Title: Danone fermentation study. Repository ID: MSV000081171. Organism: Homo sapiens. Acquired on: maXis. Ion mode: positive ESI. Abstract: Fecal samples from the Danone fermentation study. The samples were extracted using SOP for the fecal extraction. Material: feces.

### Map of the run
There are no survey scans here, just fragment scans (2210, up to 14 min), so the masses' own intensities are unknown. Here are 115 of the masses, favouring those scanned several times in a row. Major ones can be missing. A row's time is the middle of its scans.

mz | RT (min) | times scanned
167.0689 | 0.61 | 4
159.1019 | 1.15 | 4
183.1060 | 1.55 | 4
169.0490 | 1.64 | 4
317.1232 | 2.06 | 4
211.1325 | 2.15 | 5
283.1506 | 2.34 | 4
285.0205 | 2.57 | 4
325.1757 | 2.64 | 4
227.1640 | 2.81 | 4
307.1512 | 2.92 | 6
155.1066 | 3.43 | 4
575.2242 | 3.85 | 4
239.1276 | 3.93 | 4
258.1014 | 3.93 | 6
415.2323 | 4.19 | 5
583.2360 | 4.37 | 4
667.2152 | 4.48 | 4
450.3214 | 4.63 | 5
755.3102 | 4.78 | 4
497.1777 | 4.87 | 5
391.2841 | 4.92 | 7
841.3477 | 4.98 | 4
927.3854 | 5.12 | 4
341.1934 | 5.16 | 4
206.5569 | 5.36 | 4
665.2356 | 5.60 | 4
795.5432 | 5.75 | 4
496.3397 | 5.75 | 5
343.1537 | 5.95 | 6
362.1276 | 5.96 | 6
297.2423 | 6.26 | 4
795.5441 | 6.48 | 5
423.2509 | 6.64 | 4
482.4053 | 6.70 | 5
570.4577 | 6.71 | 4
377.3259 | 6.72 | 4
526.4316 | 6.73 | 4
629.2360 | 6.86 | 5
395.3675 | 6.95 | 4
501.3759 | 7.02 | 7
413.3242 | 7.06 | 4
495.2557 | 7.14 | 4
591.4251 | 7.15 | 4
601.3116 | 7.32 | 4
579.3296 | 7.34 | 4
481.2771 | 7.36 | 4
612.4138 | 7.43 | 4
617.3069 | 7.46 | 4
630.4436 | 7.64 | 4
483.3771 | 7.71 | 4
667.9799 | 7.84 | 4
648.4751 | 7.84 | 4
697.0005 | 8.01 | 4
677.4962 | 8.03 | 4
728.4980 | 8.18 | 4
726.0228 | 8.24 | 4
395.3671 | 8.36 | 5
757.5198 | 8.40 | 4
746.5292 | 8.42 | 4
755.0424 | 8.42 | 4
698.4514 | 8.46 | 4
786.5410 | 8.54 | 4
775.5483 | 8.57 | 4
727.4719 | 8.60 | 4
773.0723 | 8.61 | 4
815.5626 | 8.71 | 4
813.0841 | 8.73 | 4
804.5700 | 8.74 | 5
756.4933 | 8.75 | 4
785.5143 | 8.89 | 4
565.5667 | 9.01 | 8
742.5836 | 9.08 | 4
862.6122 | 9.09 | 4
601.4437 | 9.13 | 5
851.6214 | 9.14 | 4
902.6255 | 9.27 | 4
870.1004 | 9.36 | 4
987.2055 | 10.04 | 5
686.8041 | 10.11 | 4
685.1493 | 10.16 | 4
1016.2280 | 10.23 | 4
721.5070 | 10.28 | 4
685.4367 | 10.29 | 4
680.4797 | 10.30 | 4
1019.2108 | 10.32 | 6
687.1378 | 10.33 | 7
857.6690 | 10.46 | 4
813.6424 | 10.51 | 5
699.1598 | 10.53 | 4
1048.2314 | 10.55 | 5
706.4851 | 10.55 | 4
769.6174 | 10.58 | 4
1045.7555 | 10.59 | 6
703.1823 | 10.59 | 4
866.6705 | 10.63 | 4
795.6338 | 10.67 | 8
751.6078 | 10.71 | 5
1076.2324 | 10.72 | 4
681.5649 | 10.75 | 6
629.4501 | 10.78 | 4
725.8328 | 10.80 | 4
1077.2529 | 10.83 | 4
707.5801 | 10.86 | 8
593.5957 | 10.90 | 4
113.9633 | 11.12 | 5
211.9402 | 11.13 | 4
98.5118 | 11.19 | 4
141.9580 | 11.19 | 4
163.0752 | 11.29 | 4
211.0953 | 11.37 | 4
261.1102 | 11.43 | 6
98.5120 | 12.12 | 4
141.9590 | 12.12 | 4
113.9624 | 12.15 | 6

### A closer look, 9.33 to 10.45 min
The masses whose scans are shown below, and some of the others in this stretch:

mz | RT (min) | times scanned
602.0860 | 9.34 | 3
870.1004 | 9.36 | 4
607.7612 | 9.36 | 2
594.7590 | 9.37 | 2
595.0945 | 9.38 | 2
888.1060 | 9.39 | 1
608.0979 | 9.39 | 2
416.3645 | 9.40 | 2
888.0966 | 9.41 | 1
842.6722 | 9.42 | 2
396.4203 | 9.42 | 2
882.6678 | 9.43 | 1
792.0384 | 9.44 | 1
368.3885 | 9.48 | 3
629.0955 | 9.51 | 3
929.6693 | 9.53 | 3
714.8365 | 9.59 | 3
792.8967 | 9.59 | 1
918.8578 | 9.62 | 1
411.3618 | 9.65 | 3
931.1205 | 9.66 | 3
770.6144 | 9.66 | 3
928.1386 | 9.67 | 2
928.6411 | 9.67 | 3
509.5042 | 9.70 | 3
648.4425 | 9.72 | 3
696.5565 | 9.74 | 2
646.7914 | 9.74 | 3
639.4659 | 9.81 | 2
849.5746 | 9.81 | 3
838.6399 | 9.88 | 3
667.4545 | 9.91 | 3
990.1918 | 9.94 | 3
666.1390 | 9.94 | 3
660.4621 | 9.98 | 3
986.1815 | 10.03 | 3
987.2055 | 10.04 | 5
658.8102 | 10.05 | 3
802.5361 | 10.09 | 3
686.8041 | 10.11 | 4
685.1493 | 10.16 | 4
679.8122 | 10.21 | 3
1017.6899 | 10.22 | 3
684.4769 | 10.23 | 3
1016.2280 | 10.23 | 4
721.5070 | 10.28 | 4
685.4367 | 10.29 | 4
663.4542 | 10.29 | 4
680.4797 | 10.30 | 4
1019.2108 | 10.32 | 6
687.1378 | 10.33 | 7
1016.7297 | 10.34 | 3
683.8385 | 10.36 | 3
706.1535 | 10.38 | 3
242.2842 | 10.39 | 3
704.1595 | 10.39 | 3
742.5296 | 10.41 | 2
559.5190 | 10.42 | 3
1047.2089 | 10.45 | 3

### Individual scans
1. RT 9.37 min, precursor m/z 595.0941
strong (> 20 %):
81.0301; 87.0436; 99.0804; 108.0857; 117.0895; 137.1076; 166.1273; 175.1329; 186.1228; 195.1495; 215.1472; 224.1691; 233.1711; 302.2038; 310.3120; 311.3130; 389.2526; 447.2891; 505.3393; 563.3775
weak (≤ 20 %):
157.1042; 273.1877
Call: Fragments with one fitting formula: 137.1076 C8H13N2+, 87.0436 C4H7O2+.

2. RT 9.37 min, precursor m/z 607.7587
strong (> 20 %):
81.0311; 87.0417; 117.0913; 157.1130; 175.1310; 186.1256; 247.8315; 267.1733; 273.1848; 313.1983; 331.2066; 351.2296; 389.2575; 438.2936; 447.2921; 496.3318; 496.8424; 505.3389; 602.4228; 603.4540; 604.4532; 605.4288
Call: Fragments with one fitting formula: 117.0913 C6H13O2+.

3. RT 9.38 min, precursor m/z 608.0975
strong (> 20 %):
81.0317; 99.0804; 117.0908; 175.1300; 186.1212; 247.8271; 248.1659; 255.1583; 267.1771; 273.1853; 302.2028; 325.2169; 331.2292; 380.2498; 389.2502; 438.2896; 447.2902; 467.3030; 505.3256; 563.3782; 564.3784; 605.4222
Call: Fragments with one fitting formula: 99.0804 C6H11O+.

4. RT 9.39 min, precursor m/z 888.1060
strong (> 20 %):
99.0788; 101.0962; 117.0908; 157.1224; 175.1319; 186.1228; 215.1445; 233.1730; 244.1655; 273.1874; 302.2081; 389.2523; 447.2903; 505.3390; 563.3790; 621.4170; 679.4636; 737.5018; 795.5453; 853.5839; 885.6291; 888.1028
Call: Fragments with one fitting formula: 157.1224 C9H17O2+, 101.0962 C6H13O+.

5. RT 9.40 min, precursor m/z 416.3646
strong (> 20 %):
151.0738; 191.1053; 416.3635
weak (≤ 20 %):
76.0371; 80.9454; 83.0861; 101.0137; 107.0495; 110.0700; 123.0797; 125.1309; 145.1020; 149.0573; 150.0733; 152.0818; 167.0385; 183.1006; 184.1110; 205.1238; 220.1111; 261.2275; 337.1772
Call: Fragments with one fitting formula: 107.0495 C7H7O+, 83.0861 C6H11+.

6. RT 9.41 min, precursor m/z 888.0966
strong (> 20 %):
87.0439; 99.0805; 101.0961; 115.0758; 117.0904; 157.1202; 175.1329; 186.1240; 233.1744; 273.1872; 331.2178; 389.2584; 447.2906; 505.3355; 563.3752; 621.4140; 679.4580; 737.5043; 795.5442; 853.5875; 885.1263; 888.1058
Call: Fragments with one fitting formula: 115.0758 C6H11O2+, 101.0961 C6H13O+, 99.0805 C6H11O+, 87.0439 C4H7O2+.

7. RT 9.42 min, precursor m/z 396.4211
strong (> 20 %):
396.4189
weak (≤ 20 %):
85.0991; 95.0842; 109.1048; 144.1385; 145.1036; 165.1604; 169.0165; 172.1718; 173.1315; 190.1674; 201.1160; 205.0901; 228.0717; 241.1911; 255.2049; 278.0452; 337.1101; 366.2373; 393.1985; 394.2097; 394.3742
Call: Tentative composition C26H54NO+. A better scan would help confirm this.

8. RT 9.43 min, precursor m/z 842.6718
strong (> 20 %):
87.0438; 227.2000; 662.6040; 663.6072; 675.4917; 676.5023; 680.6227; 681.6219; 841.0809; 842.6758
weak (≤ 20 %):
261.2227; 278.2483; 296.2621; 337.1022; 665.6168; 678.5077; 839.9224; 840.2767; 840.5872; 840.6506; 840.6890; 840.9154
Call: Tentative composition C48H92NO10+.

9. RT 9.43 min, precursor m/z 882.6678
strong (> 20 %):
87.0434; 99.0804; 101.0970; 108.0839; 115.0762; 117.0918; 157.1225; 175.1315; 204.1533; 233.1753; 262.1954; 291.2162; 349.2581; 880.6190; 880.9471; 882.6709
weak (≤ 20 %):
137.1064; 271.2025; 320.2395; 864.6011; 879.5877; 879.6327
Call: Fragments with one fitting formula: 157.1225 C9H17O2+, 137.1064 C8H13N2+, 117.0918 C6H13O2+, 99.0804 C6H11O+, 87.0434 C4H7O2+.

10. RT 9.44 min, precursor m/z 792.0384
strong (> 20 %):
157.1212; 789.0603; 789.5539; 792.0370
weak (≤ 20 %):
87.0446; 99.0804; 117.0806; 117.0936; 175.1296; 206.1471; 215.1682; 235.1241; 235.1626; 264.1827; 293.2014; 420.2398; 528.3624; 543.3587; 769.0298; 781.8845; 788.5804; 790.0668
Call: Fragments with one fitting formula: 99.0804 C6H11O+, 87.0446 C4H7O2+.

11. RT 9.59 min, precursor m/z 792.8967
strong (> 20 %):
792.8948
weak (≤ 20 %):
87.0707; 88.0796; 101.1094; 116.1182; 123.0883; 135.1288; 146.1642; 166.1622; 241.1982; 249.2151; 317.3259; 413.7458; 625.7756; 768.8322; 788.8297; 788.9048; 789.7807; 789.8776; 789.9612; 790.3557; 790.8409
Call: Fragments with one fitting formula: 146.1642 C7H20N3+, 116.1182 C5H14N3+.

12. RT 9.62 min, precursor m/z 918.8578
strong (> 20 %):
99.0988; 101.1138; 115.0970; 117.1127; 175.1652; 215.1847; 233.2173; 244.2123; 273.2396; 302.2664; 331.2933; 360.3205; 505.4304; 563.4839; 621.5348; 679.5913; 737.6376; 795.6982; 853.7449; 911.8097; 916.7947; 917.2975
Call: Fragments with one fitting formula: 117.1127 C4H13N4+, 115.0970 C4H11N4+.

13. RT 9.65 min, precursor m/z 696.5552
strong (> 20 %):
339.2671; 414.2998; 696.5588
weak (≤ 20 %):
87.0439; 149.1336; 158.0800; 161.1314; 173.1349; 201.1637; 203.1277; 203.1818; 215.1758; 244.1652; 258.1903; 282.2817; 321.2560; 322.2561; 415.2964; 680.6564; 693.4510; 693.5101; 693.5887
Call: Ion formula C44H74NO5+; adduct and structure open. (p = 0.93). Likely class: Steroids and steroid derivatives.
Assigned peaks:
87.0439: C4H7O2+
158.0800: C7H12NO3+
161.1314: C12H17+
201.1637: C15H21+
203.1277: C10H19O4+
321.2560: C24H33+
339.2671: C24H35O+
414.2998: C26H40NO3+
696.5588: precursor

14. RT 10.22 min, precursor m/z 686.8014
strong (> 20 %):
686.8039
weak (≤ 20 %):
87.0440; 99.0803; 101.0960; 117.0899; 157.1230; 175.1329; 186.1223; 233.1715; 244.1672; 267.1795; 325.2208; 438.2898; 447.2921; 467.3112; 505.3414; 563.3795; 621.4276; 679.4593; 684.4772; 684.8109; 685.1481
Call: Fragments with one fitting formula: 157.1230 C9H17O2+, 101.0960 C6H13O+, 87.0440 C4H7O2+.

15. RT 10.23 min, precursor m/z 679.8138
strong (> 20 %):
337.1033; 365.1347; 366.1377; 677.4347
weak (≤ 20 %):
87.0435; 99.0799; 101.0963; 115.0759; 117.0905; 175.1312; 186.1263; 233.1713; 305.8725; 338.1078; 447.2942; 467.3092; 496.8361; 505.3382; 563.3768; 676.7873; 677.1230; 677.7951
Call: Fragments with one fitting formula: 115.0759 C6H11O2+, 87.0435 C4H7O2+.

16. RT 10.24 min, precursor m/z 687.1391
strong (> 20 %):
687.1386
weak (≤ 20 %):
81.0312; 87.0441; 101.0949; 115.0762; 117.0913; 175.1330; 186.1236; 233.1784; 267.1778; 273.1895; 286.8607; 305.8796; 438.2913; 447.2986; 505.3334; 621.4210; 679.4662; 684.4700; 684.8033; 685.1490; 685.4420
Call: Fragments with one fitting formula: 117.0913 C6H13O2+, 87.0441 C4H7O2+.

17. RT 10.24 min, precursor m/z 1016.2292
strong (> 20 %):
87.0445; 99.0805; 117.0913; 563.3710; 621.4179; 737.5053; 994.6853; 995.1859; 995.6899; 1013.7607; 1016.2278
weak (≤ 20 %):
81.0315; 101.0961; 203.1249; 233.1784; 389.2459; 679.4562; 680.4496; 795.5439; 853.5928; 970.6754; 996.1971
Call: Fragments with one fitting formula: 117.0913 C6H13O2+, 101.0961 C6H13O+, 99.0805 C6H11O+, 87.0445 C4H7O2+.

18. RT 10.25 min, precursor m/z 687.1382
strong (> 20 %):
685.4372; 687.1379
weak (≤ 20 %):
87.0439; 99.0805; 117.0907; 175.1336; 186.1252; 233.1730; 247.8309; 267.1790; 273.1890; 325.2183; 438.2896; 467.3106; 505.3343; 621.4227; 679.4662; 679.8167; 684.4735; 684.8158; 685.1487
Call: Fragments with one fitting formula: 99.0805 C6H11O+, 87.0439 C4H7O2+.

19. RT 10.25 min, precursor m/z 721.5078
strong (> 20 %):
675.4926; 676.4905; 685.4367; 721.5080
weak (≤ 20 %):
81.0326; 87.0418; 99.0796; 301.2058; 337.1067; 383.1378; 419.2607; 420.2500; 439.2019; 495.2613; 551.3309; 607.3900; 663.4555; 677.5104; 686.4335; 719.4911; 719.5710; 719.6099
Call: Tentative composition C44H70N2O4P+. This ion alone may not settle the call.

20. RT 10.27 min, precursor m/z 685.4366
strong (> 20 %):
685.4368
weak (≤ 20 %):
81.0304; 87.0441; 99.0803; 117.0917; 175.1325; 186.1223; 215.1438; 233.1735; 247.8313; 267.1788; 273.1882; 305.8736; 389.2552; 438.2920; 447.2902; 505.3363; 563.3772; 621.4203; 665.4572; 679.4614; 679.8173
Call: Tentative composition C42H63NaO4P+. This ion alone may not settle the call.

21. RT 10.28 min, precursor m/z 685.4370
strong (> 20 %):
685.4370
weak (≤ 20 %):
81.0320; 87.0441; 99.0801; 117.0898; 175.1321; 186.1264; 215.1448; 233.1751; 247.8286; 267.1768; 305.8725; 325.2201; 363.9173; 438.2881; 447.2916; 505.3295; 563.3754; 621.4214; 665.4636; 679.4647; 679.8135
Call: Tentative composition C42H63NaO4P+. This ion alone may not settle the call.

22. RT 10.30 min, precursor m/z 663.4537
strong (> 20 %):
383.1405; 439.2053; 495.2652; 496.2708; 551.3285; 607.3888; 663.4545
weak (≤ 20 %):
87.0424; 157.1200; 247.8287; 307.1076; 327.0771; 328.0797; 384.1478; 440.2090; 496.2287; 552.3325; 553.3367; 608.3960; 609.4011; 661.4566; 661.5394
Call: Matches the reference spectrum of Tris(2,4-di-tert-butylphenyl)phosphate. Formula C42H63O4P, ion [M+H]+, structure CC(C)(C)c1ccc(OP(=O)(Oc2ccc(C(C)(C)C)cc2C(C)(C)C)Oc2ccc(C(C)(C)C)cc2C(C)(C)C)c(C(C)(C)C)c1. Compound class: Organic acids and derivatives / Organic phosphoric acids and derivatives.
Assigned peaks:
327.0771: C18H16O4P+
383.1405: C22H24O4P+
384.1478: C22H25O4P+•
495.2652: C30H40O4P+
551.3285: C34H48O4P+
607.3888: C38H56O4P+
608.3960: C38H57O4P+•
663.4545: precursor

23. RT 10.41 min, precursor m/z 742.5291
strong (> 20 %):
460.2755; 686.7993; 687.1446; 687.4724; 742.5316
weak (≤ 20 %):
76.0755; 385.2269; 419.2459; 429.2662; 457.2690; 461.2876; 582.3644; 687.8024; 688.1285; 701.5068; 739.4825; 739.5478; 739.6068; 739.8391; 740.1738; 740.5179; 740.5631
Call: Fragments with one fitting formula: 76.0755 C3H10NO+.

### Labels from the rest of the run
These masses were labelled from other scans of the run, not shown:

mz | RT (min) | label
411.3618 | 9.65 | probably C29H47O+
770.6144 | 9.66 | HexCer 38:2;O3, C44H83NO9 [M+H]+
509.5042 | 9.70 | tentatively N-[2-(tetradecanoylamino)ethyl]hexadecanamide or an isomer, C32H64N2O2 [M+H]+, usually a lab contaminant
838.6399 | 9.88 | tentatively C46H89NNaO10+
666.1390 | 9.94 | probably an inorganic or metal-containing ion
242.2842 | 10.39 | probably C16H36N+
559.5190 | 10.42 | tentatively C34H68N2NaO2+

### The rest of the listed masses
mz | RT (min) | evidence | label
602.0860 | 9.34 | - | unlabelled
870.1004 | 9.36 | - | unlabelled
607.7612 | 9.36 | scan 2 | unlabelled
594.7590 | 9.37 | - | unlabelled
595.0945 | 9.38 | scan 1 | unlabelled
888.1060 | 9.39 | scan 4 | unlabelled
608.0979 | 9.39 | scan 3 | unlabelled
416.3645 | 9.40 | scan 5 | unlabelled
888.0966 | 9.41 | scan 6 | unlabelled
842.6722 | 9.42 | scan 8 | tentatively C48H92NO10+
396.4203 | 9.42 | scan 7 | tentatively C26H54NO+
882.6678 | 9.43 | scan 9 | unlabelled
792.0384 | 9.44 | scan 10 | unlabelled
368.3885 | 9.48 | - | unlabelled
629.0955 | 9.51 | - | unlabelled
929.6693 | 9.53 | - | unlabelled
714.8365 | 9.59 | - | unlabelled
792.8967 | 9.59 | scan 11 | unlabelled
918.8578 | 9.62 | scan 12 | unlabelled
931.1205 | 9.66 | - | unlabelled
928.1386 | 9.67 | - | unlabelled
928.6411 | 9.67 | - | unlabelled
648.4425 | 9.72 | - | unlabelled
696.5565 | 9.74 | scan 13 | C44H74NO5+
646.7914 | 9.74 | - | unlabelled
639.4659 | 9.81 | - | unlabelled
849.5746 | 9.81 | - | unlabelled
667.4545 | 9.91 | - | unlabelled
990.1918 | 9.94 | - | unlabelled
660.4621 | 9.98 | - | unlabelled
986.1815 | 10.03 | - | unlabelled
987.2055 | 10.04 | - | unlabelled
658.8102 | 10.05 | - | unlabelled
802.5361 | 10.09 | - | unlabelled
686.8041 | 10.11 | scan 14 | unlabelled
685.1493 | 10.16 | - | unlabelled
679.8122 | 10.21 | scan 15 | unlabelled
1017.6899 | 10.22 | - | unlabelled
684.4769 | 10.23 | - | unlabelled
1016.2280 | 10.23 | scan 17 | unlabelled
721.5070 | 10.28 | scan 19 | tentatively C44H70N2O4P+
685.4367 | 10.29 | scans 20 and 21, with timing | probably [M+Na]+ of the molecule that gives 663.4542 (putatively Tris(2,4-di-tert-butylphenyl)phosphate), usually a lab contaminant
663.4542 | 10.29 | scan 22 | putatively Tris(2,4-di-tert-butylphenyl)phosphate, C42H63O4P [M+H]+, usually a lab contaminant
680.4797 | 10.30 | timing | probably [M+NH4]+ of the molecule that gives 663.4542 (putatively Tris(2,4-di-tert-butylphenyl)phosphate), usually a lab contaminant
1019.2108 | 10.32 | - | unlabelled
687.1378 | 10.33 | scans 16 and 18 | unlabelled
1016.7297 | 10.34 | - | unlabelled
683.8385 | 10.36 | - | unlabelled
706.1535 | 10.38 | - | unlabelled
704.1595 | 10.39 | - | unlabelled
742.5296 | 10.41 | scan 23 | unlabelled
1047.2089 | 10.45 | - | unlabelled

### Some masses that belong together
- At 10.29 min, 3 masses probably come from one molecule, putatively Tris(2,4-di-tert-butylphenyl)phosphate (C42H63O4P), usually a lab contaminant: 663.4542 [M+H]+, 685.4367 [M+Na]+ and 680.4797 [M+NH4]+.